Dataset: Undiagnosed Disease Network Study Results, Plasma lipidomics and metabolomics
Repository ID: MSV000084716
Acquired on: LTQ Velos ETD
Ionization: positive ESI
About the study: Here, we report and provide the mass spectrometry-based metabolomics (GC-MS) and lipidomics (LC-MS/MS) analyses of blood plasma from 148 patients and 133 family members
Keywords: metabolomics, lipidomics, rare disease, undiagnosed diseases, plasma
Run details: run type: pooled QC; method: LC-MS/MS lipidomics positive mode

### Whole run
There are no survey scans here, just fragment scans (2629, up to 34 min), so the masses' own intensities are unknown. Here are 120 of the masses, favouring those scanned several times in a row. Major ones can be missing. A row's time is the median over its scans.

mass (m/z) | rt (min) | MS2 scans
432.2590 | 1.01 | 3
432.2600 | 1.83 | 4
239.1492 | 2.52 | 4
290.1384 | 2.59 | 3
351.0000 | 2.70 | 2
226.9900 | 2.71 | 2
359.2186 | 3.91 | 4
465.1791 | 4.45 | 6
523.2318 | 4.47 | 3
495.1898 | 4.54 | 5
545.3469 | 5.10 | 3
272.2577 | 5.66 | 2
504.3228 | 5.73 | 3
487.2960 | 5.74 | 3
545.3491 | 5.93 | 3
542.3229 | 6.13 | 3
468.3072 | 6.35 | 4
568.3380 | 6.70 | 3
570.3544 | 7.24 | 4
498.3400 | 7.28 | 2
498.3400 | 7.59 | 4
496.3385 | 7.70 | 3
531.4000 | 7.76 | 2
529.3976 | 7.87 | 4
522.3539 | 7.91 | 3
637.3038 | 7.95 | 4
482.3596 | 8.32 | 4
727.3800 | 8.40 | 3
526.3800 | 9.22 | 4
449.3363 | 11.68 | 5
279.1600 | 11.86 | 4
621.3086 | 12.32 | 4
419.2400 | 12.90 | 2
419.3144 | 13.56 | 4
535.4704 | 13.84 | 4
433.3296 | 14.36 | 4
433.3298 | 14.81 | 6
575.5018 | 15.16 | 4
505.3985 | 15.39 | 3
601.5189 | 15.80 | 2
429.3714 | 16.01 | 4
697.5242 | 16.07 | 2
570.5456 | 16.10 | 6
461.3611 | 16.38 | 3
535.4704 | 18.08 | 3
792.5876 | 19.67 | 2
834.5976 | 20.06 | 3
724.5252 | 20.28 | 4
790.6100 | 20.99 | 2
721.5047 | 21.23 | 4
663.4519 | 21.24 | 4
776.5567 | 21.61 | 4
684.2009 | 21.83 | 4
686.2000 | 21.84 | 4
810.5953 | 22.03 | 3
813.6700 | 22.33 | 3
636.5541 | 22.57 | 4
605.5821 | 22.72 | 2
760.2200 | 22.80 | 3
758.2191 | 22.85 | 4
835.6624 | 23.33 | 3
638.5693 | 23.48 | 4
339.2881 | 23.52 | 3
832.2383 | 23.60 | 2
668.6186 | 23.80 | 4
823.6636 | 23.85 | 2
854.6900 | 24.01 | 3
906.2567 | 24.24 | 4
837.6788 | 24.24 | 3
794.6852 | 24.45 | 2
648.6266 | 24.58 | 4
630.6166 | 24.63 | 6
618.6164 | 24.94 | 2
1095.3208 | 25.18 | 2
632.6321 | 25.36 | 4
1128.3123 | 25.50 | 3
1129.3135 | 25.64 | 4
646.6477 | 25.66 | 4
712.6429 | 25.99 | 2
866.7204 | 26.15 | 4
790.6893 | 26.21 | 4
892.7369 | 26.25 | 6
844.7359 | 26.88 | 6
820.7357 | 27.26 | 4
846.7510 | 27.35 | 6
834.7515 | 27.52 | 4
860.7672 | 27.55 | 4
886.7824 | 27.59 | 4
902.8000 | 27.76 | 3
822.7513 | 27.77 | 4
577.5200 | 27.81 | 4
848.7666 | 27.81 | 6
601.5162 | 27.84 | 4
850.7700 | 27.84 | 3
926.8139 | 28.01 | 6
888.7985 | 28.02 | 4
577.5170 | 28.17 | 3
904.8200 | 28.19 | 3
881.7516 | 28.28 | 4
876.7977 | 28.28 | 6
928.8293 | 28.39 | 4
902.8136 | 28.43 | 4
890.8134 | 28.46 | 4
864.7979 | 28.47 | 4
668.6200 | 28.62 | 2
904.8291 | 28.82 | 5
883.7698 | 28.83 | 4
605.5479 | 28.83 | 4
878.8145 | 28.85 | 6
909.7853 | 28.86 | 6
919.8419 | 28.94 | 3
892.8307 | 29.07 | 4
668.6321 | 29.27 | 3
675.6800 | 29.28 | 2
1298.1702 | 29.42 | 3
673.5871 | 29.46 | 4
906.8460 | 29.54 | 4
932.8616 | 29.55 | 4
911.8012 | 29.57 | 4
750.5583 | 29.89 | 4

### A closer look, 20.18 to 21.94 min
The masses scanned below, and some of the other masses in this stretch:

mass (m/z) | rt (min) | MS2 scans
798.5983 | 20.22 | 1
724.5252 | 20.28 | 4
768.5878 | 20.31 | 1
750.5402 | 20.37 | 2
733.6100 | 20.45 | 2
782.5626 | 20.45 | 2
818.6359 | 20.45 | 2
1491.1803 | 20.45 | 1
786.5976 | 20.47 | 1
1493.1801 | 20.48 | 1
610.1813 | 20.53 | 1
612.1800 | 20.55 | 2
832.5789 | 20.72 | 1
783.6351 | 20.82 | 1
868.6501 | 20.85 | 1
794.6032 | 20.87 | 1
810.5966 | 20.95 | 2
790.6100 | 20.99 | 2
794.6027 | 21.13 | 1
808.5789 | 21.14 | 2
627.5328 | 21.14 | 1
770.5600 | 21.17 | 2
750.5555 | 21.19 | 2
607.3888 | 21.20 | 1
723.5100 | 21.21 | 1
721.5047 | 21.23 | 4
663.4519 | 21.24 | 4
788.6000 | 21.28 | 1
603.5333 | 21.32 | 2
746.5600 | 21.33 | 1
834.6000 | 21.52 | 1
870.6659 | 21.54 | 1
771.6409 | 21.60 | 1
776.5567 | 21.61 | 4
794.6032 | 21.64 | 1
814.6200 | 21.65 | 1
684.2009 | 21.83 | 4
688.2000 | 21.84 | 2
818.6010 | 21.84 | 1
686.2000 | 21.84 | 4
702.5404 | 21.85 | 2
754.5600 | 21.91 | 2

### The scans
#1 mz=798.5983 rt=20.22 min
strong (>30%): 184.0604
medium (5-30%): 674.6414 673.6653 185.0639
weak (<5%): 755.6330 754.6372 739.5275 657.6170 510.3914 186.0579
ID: Ion formula probably C45H85NO8P+.
Assigned peaks: m/z 184.0604 C8H10NO4+; m/z 674.6414 C44H84NO3+

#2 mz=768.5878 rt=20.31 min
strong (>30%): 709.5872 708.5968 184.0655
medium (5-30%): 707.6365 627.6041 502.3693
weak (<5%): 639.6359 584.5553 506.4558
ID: Ion formula probably C44H83NO7P+.

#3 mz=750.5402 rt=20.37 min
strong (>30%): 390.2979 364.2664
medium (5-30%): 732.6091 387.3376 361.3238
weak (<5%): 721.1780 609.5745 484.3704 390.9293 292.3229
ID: Likely the lipid PE 38:4 (C43H78NO8P, [M+H-H2O]+). A better scan would help confirm this. (p = 0.75).
Assigned peaks: m/z 390.2979 C24H40NO3+

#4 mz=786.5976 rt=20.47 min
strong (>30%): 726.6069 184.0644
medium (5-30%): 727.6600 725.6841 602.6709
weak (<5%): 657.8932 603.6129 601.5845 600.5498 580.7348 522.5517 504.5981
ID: Ion formula probably C44H85NO8P+. (p = 0.73) Class: Glycerophospholipids.

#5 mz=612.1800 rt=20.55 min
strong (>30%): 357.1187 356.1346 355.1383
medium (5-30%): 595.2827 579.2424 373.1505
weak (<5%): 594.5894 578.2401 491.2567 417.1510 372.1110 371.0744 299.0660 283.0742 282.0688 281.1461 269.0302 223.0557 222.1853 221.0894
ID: Reads as siloxane background ion. A better scan would help confirm this. (p = 0.93)

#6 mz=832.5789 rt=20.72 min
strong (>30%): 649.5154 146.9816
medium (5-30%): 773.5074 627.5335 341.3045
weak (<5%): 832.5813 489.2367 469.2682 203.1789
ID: Tentatively the lipid PC 38:4 (C46H84NO8P, [M+Na]+). (p = 0.50).
Assigned peaks: m/z 146.9816 C2H5NaO4P+; m/z 341.3045 C21H41O3+; m/z 489.2367 C25H39NaO6P+; m/z 773.5074 C43H75NaO8P+; m/z 832.5813 C46H84NNaO8P+ (precursor)

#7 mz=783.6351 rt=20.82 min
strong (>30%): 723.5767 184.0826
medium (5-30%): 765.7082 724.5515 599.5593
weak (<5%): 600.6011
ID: Ion formula probably C45H88N2O6P+. A better scan would help confirm this.

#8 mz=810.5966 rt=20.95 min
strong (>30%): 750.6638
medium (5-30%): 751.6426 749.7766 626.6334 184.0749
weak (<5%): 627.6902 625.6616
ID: Ion formula C46H85NO8P+; adduct and structure open. Some main peaks are unassigned, so the spectrum may be mixed.

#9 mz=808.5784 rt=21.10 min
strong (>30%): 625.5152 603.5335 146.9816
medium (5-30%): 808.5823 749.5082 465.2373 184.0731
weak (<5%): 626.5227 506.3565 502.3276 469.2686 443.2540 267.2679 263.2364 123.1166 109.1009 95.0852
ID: Likely formula C44H84NO8P ([M+Na]+, ion C44H84NNaO8P+). (p = 0.70). Class: Glycerophospholipids.
Assigned peaks: m/z 146.9816 C2H5NaO4P+; m/z 465.2373 C23H39NaO6P+; m/z 749.5082 C41H75NaO8P+; m/z 808.5823 C44H84NNaO8P+ (precursor)

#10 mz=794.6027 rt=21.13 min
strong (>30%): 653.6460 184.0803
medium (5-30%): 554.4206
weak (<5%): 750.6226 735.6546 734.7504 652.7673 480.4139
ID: Ion formula probably C46H85NO7P+.

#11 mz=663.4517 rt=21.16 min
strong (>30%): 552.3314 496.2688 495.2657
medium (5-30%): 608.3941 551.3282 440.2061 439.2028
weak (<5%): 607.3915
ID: Likely Tris(2,4-di-tert-butylphenyl)phosphate, CC(C)(C)c1ccc(OP(=O)(Oc2ccc(C(C)(C)C)cc2C(C)(C)C)Oc2ccc(C(C)(C)C)cc2C(C)(C)C)c(C(C)(C)C)c1 (C42H63O4P, [M+H]+).

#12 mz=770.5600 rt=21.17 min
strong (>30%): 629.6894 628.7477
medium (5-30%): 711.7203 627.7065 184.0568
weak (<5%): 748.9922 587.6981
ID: Ion formula probably C43H79NO8P+. The selected precursor is its M+2 isotope peak.

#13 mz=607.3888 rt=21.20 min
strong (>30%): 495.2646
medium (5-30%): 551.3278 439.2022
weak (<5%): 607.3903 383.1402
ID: Likely formula C38H55O4P ([M+H]+, ion C38H56O4P+). (p = 0.88).
Assigned peaks: m/z 439.2022 C26H32O4P+; m/z 495.2646 C30H40O4P+; m/z 551.3278 C34H48O4P+; m/z 607.3903 C38H56O4P+ (precursor)
Structure candidates for C38H55O4P [M+H]+, most likely first: CC(C)(C)c1ccc(OP(=O)(Oc2ccc(C(C)(C)C)cc2C(C)(C)C)Oc2ccc(C(C)(C)C)cc2C(C)(C)C)cc1 (in silico) 0.16; (2-tert-butylphenyl) bis(2,4-ditert-butylphenyl) phosphate, CC(C)(C)c1ccc(OP(=O)(Oc2ccccc2C(C)(C)C)Oc2ccc(C(C)(C)C)cc2C(C)(C)C)c(C(C)(C)C)c1 0.04; other 0.80

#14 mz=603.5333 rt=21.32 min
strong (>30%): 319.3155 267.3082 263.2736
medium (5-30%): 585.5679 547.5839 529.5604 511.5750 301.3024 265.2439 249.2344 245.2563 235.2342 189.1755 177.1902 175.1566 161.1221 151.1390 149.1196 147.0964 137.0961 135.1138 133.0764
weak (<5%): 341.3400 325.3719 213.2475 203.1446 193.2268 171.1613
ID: Ion formula probably C39H71O4+.

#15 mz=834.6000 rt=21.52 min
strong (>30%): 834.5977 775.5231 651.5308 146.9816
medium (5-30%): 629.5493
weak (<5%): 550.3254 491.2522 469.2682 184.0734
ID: Ion formula probably C46H86NNaO8P+. (p = 0.59). Class: Glycerophospholipids.
Assigned peaks: m/z 146.9816 C2H5NaO4P+; m/z 629.5493 C41H73O4+; m/z 775.5231 C43H77NaO8P+; m/z 834.5977 C46H86NNaO8P+ (precursor)

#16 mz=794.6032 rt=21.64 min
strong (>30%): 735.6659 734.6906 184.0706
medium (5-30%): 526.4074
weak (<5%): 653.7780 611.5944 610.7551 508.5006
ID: Ion formula probably C46H85NO7P+. A better scan would help confirm this.

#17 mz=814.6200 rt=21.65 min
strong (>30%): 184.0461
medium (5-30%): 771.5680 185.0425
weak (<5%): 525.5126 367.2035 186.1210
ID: Ion formula probably C46H87NO8P+. The selected precursor is its M+2 isotope peak.

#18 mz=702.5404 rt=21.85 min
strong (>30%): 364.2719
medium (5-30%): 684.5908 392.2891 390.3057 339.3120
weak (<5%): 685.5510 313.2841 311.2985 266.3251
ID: Ion formula probably C39H77NO7P+. (p = 0.83) Class: Glycerophospholipids.

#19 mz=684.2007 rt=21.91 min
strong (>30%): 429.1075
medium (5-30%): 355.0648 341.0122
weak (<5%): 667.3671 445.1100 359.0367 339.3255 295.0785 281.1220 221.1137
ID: Reads as siloxane background ion. A better scan would help confirm this. (p = 0.93)

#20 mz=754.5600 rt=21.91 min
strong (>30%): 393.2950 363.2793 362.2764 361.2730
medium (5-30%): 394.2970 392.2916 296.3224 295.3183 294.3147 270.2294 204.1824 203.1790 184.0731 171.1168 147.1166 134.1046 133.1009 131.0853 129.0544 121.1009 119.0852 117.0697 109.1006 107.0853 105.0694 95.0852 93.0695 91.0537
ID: By mass alone: 171.1168 C13H15+, 147.1166 C11H15+, 133.1009 C10H13+, 131.0853 C10H11+, 129.0544 C6H9O3+, 121.1009 C9H13+, 119.0852 C9H11+, 117.0697 C9H9+, 109.1006 C8H13+, 107.0853 C8H11+, 105.0694 C8H9+, 95.0852 C7H11+, 93.0695 C7H9+, 91.0537 C7H7+.

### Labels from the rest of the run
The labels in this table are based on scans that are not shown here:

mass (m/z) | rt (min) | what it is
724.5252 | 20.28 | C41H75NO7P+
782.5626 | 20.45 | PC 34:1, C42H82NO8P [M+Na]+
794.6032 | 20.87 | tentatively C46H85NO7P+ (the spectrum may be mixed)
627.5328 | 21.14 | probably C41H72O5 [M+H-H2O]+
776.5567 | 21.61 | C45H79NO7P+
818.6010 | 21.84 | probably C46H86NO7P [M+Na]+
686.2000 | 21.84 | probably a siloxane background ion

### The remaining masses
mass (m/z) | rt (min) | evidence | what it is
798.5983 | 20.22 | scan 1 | tentatively C45H85NO8P+
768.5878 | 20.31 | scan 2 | tentatively C44H83NO7P+
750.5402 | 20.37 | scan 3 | likely PE 38:4, C43H78NO8P [M+H-H2O]+
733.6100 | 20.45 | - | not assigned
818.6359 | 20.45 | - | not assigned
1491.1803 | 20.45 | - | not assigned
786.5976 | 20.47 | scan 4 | tentatively C44H85NO8P+
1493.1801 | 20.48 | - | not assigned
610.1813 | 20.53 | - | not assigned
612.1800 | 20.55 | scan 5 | probably a siloxane background ion
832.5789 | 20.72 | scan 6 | tentatively PC 38:4, C46H84NO8P [M+Na]+
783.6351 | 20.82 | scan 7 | tentatively C45H88N2O6P+
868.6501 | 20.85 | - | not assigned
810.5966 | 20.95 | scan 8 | probably C46H85NO8P+ (the spectrum may be mixed)
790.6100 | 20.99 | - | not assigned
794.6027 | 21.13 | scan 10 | tentatively C46H85NO7P+
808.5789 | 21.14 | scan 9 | probably C44H84NO8P [M+Na]+
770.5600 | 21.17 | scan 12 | perhaps an isotope peak of C43H79NO8P+
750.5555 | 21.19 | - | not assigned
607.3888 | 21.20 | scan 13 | probably C38H55O4P [M+H]+
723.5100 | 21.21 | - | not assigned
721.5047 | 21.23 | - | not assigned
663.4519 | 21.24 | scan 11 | likely Tris(2,4-di-tert-butylphenyl)phosphate, C42H63O4P [M+H]+, usually a lab contaminant
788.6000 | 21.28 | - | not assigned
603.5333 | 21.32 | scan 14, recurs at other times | tentatively C39H71O4+ (perhaps background, or a peak's tail)
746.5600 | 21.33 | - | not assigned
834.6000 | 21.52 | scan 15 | tentatively C46H86NNaO8P+
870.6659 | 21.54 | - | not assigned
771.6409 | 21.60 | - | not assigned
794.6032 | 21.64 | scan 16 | tentatively C46H85NO7P+
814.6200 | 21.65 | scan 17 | perhaps an isotope peak of C46H87NO8P+
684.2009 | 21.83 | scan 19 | probably a siloxane background ion
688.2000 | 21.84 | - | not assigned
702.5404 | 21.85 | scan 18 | tentatively C39H77NO7P+
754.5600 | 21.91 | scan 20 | not assigned